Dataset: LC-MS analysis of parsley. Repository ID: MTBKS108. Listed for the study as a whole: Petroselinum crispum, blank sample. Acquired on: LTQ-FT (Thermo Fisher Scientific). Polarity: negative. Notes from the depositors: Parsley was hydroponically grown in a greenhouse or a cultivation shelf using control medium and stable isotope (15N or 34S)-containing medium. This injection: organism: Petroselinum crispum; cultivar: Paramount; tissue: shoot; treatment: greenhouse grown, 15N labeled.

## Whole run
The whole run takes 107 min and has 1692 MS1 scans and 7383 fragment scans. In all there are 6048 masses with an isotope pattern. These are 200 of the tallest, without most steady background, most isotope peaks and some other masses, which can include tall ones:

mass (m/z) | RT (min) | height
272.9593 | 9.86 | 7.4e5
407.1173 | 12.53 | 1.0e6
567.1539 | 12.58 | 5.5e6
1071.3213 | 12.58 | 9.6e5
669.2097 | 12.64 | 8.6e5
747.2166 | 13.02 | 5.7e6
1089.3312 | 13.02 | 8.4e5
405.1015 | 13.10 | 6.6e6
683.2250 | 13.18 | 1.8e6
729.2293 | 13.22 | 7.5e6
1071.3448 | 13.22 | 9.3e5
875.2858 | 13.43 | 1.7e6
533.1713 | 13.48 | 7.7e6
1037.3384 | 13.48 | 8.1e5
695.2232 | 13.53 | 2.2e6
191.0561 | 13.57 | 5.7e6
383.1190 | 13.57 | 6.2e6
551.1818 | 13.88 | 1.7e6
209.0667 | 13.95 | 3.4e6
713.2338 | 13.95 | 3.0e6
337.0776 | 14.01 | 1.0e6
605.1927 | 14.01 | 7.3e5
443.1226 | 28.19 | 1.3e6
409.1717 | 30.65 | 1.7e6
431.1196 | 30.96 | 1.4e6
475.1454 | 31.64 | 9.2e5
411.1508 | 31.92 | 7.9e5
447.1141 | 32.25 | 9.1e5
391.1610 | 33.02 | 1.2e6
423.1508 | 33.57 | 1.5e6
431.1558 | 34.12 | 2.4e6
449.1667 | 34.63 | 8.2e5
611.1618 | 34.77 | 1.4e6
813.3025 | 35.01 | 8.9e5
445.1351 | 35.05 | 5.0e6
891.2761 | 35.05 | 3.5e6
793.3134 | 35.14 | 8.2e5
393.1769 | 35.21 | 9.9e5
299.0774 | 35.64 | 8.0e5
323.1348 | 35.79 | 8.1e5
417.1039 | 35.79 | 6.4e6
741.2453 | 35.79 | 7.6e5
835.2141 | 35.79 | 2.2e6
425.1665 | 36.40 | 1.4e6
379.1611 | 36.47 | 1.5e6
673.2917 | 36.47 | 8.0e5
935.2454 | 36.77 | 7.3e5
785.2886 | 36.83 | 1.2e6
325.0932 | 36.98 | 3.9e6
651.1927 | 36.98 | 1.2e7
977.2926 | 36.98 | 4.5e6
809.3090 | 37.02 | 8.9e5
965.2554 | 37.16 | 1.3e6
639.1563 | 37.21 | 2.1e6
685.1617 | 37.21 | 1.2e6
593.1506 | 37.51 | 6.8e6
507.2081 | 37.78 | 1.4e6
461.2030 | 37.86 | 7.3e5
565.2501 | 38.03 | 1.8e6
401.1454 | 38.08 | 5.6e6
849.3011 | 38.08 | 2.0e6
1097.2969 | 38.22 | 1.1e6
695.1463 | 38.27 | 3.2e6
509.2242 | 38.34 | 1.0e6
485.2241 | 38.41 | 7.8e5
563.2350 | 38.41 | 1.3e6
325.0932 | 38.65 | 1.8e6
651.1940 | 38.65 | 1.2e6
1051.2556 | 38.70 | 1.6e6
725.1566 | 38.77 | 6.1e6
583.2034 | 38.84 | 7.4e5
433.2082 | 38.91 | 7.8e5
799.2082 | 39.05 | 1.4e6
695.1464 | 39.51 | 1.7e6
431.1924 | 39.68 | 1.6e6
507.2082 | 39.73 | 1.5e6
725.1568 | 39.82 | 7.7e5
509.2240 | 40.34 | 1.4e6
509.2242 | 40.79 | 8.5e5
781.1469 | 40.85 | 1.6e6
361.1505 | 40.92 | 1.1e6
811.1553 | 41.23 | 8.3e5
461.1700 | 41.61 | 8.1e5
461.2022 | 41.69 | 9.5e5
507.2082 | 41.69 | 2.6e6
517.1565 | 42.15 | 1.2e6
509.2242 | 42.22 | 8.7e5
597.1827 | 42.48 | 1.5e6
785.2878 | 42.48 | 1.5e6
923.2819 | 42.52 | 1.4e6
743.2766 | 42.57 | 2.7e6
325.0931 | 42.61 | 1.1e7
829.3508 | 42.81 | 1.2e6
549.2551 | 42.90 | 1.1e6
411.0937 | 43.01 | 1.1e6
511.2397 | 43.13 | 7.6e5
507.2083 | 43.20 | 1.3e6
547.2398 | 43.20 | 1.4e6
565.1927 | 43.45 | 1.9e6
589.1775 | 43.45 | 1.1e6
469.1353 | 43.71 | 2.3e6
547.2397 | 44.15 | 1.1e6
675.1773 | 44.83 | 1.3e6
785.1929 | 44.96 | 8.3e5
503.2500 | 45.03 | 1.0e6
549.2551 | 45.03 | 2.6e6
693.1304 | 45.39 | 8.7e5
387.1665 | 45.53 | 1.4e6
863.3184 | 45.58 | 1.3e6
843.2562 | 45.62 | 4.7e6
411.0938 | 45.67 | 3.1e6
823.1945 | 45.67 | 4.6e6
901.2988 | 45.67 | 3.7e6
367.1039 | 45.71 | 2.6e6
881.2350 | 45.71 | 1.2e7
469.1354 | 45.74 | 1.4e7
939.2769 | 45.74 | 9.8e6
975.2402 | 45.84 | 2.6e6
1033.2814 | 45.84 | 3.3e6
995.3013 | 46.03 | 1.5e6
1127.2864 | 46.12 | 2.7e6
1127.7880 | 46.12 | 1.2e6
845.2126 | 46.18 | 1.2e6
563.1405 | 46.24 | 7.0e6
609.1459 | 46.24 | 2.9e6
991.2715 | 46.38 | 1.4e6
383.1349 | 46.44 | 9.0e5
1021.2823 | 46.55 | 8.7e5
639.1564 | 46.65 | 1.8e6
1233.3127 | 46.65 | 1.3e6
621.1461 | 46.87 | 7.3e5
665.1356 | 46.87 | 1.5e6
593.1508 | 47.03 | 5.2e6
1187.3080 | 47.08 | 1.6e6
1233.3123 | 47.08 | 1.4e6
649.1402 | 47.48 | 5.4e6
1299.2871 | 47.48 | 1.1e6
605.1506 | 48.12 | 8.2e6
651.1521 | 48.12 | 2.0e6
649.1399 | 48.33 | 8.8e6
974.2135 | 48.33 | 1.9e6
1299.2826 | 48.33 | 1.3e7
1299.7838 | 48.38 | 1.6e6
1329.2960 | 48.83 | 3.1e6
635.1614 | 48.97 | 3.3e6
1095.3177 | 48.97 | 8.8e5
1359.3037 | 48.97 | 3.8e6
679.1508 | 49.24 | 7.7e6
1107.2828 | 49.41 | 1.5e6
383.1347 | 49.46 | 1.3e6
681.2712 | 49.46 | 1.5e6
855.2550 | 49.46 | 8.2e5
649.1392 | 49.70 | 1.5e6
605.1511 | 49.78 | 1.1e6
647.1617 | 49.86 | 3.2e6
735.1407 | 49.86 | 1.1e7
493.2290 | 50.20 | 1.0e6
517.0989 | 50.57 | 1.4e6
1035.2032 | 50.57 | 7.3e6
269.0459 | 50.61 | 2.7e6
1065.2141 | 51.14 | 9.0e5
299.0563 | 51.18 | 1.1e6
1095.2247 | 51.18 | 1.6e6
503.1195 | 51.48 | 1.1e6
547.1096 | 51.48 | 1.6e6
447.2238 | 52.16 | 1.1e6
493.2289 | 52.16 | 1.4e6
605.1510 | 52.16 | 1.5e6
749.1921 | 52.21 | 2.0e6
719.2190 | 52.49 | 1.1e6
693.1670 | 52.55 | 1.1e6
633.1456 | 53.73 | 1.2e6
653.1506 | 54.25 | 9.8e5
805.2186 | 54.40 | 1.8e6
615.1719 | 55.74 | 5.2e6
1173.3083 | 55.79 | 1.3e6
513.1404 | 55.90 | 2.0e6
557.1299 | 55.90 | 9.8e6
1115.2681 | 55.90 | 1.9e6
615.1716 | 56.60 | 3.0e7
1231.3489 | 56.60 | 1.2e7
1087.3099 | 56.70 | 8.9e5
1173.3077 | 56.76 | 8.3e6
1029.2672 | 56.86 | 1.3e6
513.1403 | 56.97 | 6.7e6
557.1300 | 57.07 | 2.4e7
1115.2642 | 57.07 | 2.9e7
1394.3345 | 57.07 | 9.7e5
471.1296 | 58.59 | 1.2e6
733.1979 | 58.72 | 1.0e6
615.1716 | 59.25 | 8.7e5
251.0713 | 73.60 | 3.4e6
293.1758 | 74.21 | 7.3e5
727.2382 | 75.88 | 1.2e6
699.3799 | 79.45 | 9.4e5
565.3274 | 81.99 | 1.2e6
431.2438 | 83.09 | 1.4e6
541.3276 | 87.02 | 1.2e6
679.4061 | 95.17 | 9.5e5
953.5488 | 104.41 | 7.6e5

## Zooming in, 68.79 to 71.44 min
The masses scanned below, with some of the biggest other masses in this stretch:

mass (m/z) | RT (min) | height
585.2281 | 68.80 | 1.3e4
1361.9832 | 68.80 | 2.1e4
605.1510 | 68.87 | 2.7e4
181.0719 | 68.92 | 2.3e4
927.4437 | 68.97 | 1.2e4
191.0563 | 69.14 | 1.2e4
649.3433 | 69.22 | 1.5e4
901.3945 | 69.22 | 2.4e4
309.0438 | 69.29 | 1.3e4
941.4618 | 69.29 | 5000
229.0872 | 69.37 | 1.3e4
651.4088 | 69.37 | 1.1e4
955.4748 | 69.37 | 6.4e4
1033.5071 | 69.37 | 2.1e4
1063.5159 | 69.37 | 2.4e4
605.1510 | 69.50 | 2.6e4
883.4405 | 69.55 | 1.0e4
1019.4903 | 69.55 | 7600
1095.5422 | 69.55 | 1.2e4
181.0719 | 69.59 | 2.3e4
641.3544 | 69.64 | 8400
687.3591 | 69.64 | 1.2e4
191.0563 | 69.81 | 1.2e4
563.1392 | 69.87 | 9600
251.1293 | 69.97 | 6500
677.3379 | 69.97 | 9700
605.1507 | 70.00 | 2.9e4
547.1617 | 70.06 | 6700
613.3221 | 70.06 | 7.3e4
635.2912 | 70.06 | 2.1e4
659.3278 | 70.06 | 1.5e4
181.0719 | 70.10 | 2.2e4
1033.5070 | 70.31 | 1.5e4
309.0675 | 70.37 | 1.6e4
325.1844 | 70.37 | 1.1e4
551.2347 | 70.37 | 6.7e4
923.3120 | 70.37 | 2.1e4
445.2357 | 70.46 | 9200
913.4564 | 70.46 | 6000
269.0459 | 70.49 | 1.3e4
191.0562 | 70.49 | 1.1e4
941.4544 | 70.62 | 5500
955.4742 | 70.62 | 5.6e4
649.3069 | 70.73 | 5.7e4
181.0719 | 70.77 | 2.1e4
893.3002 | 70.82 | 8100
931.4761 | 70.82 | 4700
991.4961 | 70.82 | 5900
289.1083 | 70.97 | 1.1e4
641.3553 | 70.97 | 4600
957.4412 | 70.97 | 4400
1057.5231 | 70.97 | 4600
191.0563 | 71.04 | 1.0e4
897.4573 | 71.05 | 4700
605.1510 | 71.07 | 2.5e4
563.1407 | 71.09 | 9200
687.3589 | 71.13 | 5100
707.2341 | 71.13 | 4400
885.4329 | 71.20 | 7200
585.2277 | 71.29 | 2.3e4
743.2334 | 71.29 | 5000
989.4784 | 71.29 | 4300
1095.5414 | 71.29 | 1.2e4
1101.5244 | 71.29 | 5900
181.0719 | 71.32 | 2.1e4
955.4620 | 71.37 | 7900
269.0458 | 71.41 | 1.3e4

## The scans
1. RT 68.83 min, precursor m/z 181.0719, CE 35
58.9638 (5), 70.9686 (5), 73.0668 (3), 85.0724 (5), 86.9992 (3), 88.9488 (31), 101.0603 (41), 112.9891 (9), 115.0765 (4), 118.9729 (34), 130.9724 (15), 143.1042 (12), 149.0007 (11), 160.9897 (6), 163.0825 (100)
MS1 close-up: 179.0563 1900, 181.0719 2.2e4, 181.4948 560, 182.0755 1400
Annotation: Tentative composition C6H13O6-. Some main peaks are unassigned, so the spectrum may be mixed.

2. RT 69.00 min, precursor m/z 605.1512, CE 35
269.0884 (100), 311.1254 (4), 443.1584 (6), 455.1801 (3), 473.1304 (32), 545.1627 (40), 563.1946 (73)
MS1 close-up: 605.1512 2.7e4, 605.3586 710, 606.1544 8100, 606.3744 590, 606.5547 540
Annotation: Tentative composition C28H29O15-. This scan alone may not settle the call.
Annotated peaks:
  473.1304 C20H25O13-
  269.0884 C9H17O9-

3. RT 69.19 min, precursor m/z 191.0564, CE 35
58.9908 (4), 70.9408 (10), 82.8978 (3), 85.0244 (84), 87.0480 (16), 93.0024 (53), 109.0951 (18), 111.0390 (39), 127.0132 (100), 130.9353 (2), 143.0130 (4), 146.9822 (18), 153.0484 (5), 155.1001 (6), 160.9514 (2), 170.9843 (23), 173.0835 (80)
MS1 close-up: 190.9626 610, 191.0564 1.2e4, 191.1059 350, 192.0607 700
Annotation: Tentative composition C7H11O6-. This scan alone may not settle the call. Some main peaks are unassigned, so the spectrum may be mixed.

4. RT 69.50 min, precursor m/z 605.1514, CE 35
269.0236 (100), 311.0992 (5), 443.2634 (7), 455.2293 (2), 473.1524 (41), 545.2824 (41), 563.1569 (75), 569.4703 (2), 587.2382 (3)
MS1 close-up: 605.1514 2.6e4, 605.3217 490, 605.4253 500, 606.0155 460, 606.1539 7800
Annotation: Tentative composition C28H29O15-. This scan alone may not settle the call. Some main peaks are unassigned, so the spectrum may be mixed.

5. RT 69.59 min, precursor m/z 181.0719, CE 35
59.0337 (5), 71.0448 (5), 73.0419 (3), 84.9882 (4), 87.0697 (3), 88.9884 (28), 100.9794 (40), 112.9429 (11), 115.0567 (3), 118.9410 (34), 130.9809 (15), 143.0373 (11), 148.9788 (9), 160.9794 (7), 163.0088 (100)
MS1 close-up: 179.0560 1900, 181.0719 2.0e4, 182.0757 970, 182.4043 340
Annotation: Tentative composition C6H13O6-. Some main peaks are unassigned, so the spectrum may be mixed.

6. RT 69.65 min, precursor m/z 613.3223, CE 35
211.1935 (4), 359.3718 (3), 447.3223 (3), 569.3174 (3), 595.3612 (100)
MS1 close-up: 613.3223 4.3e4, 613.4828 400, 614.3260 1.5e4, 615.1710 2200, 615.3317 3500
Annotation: Tentative composition C31H49O12-. This scan alone may not settle the call. Some main peaks are unassigned, so the spectrum may be mixed.

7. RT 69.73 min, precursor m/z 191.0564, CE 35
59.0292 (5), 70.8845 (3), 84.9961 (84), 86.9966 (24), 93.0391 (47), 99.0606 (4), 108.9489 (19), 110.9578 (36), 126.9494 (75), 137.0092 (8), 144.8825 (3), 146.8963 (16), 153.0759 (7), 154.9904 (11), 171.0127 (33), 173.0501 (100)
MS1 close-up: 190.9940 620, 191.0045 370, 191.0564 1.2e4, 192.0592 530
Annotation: Tentative composition C7H11O6-. This scan alone may not settle the call. Some main peaks are unassigned, so the spectrum may be mixed.

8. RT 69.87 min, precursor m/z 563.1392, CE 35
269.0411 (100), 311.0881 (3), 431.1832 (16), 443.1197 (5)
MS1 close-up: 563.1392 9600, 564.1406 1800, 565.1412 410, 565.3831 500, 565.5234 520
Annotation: Tentative composition C26H27O14-.

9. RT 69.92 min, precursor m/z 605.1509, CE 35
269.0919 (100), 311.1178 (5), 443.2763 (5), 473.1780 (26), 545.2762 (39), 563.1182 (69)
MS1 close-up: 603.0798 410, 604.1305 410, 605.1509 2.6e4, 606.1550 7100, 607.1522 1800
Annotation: Tentative composition C28H29O15-. This scan alone may not settle the call. Some main peaks are unassigned, so the spectrum may be mixed.

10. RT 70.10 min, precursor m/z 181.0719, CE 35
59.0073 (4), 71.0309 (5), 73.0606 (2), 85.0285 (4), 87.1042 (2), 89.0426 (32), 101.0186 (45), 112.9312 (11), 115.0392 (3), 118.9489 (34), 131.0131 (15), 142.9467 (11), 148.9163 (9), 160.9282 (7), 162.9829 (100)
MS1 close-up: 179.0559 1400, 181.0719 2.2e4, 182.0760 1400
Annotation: Tentative composition C6H13O6-. Some main peaks are unassigned, so the spectrum may be mixed.

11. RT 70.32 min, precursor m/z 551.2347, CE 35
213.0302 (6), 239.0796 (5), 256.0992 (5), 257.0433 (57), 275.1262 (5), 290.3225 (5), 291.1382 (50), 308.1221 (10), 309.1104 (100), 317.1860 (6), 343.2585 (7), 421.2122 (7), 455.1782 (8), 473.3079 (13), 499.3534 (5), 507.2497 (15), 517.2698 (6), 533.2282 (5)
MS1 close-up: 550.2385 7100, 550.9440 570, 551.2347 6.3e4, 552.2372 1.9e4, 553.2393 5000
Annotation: Candidate ion formulas, none certain: C23H40N2O11P- 0.15.

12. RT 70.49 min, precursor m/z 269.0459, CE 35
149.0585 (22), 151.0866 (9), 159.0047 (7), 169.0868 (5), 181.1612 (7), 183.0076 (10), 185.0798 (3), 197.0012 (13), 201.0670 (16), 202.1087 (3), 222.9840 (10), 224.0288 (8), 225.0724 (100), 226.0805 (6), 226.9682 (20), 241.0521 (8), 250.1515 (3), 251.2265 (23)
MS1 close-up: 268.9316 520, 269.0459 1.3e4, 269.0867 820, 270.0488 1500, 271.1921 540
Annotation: Tentative composition C15H9O5-. May be an in-source fragment. Some main peaks are unassigned, so the spectrum may be mixed.

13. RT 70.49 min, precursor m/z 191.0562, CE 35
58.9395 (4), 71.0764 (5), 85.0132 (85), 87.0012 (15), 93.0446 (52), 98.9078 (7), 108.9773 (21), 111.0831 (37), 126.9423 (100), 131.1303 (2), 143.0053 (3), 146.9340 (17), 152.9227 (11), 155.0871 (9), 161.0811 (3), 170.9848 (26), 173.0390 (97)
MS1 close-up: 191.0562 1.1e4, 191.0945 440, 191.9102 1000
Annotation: Tentative composition C7H11O6-. This scan alone may not settle the call. Some main peaks are unassigned, so the spectrum may be mixed.

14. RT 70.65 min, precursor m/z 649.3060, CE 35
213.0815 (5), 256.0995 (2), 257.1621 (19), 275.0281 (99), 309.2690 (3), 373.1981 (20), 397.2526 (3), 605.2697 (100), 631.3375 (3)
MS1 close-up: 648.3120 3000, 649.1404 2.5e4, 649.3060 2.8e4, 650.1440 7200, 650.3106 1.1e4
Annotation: Candidate ion formulas, none certain: C35H45N4O6S- 0.13.

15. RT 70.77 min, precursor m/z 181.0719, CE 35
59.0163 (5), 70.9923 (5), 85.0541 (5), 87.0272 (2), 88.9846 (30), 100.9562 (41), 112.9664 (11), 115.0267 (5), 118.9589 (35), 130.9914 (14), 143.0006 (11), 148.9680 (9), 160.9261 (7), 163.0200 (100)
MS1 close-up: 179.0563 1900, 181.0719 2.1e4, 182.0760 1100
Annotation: Tentative composition C6H13O6-. Some main peaks are unassigned, so the spectrum may be mixed.

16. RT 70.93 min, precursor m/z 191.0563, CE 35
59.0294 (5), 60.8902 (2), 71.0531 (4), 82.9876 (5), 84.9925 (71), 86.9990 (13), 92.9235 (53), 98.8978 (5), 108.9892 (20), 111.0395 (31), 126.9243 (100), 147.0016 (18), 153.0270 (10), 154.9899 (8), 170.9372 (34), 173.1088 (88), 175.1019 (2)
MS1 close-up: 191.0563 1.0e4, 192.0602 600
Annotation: Tentative composition C7H11O6-. Some main peaks are unassigned, so the spectrum may be mixed.

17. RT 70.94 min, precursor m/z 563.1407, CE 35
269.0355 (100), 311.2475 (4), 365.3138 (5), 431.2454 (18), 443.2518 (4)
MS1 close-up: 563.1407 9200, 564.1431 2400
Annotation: The ion is C26H27O14-. This scan alone may not settle the call. Some main peaks are unassigned, so the spectrum may be mixed.

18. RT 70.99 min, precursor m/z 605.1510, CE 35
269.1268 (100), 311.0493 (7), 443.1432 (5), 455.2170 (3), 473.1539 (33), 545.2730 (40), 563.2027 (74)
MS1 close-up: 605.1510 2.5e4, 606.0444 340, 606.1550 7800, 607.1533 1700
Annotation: Tentative composition C28H29O15-. This scan alone may not settle the call. Some main peaks are unassigned, so the spectrum may be mixed.

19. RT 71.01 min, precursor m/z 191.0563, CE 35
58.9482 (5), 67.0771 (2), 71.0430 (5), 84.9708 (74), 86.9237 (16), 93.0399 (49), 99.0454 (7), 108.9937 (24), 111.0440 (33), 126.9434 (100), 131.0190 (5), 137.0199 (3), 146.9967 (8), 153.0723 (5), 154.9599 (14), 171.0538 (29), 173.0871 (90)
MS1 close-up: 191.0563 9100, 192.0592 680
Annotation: Tentative composition C7H11O6-. Some main peaks are unassigned, so the spectrum may be mixed.

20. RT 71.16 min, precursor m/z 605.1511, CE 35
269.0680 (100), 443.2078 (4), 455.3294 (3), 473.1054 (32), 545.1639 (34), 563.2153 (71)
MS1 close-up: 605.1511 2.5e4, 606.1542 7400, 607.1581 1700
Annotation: Tentative composition C28H29O15-.

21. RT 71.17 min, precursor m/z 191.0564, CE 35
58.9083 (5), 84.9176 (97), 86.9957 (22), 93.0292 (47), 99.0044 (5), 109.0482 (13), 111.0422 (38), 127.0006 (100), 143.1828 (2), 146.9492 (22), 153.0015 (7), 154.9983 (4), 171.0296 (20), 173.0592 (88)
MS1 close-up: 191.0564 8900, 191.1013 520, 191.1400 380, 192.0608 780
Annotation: Tentative composition C7H11O6-. This scan alone may not settle the call. Some main peaks are unassigned, so the spectrum may be mixed.

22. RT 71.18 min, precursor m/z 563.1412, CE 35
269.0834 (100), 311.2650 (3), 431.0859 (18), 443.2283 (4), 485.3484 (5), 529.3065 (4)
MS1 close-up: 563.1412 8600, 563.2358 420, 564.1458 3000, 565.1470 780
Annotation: Tentative composition C26H27O14-. This scan alone may not settle the call.

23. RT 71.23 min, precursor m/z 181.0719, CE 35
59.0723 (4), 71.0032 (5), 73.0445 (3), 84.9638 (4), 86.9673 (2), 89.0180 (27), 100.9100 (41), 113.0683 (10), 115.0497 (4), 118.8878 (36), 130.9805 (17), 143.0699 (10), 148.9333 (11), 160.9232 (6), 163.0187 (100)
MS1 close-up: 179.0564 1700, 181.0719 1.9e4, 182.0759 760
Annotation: Tentative composition C6H13O6-. This scan alone may not settle the call. Some main peaks are unassigned, so the spectrum may be mixed.

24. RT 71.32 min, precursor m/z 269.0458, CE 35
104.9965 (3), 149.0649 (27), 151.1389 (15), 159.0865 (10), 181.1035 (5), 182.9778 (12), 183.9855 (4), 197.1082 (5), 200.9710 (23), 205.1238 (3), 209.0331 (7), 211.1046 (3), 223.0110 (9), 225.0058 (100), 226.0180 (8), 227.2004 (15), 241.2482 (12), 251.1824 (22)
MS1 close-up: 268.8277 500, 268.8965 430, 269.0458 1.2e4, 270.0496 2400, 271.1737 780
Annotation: Tentative composition C15H9O5-. May be an in-source fragment. Some main peaks are unassigned, so the spectrum may be mixed.

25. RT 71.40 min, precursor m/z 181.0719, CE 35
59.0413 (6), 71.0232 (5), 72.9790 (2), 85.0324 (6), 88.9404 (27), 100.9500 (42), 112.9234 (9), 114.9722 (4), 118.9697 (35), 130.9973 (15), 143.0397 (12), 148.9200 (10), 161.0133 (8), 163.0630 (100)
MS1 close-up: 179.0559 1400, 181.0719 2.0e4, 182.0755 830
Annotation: Tentative composition C6H13O6-. Some main peaks are unassigned, so the spectrum may be mixed.

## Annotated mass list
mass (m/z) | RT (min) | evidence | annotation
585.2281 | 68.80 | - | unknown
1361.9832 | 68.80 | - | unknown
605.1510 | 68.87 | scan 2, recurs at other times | tentatively C28H29O15- (perhaps background, or a peak's tail)
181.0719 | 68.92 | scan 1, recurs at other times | tentatively C6H13O6- (the spectrum may be mixed) (perhaps background, or a peak's tail)
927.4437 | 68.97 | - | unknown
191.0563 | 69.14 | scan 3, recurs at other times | tentatively C7H11O6- (the spectrum may be mixed) (perhaps background, or a peak's tail)
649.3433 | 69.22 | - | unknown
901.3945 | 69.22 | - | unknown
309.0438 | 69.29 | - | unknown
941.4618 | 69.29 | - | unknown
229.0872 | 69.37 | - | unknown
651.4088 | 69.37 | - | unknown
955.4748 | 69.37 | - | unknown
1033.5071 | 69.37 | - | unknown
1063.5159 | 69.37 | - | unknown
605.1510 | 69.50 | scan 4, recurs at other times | tentatively C28H29O15- (the spectrum may be mixed) (perhaps background, or a peak's tail)
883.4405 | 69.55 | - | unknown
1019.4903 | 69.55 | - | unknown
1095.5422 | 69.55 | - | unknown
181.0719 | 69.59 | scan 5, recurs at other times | tentatively C6H13O6- (the spectrum may be mixed) (perhaps background, or a peak's tail)
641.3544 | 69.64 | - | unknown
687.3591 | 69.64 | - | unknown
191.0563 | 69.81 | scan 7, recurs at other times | tentatively C7H11O6- (the spectrum may be mixed) (perhaps background, or a peak's tail)
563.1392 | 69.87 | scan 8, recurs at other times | tentatively C26H27O14- (perhaps background, or a peak's tail)
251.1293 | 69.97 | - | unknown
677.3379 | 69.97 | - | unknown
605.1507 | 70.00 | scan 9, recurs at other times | tentatively C28H29O15- (the spectrum may be mixed) (perhaps background, or a peak's tail)
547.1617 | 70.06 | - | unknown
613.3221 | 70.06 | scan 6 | tentatively C31H49O12- (the spectrum may be mixed)
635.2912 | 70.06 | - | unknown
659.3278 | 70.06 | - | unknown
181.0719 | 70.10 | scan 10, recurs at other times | tentatively C6H13O6- (the spectrum may be mixed) (perhaps background, or a peak's tail)
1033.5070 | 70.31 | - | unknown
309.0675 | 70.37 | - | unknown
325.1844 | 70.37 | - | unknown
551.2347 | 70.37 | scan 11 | unknown
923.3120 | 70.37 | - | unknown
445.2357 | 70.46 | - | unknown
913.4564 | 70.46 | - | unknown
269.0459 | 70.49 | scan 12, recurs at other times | tentatively C15H9O5- (the spectrum may be mixed) (perhaps background, or a peak's tail)
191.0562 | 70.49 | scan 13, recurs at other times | tentatively C7H11O6- (the spectrum may be mixed) (perhaps background, or a peak's tail)
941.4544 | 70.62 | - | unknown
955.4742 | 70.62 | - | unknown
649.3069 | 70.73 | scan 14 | unknown
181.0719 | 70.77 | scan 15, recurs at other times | tentatively C6H13O6- (the spectrum may be mixed) (perhaps background, or a peak's tail)
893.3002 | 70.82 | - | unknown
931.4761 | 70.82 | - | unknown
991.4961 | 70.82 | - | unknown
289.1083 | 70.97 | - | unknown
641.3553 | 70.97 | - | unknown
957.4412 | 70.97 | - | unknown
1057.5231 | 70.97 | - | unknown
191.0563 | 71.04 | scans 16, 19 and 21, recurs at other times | tentatively C7H11O6- (the spectrum may be mixed) (perhaps background, or a peak's tail)
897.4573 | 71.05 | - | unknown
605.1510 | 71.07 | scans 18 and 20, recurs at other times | tentatively C28H29O15- (the spectrum may be mixed) (perhaps background, or a peak's tail)
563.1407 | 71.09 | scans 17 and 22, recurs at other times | probably C26H27O14- (the spectrum may be mixed) (perhaps background, or a peak's tail)
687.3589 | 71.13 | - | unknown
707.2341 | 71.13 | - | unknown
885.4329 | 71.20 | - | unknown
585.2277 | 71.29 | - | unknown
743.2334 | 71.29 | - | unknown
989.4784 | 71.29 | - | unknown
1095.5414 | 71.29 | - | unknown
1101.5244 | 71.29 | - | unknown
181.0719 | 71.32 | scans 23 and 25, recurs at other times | tentatively C6H13O6- (the spectrum may be mixed) (perhaps background, or a peak's tail)
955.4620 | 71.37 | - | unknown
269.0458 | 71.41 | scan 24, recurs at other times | tentatively C15H9O5- (the spectrum may be mixed) (perhaps background, or a peak's tail)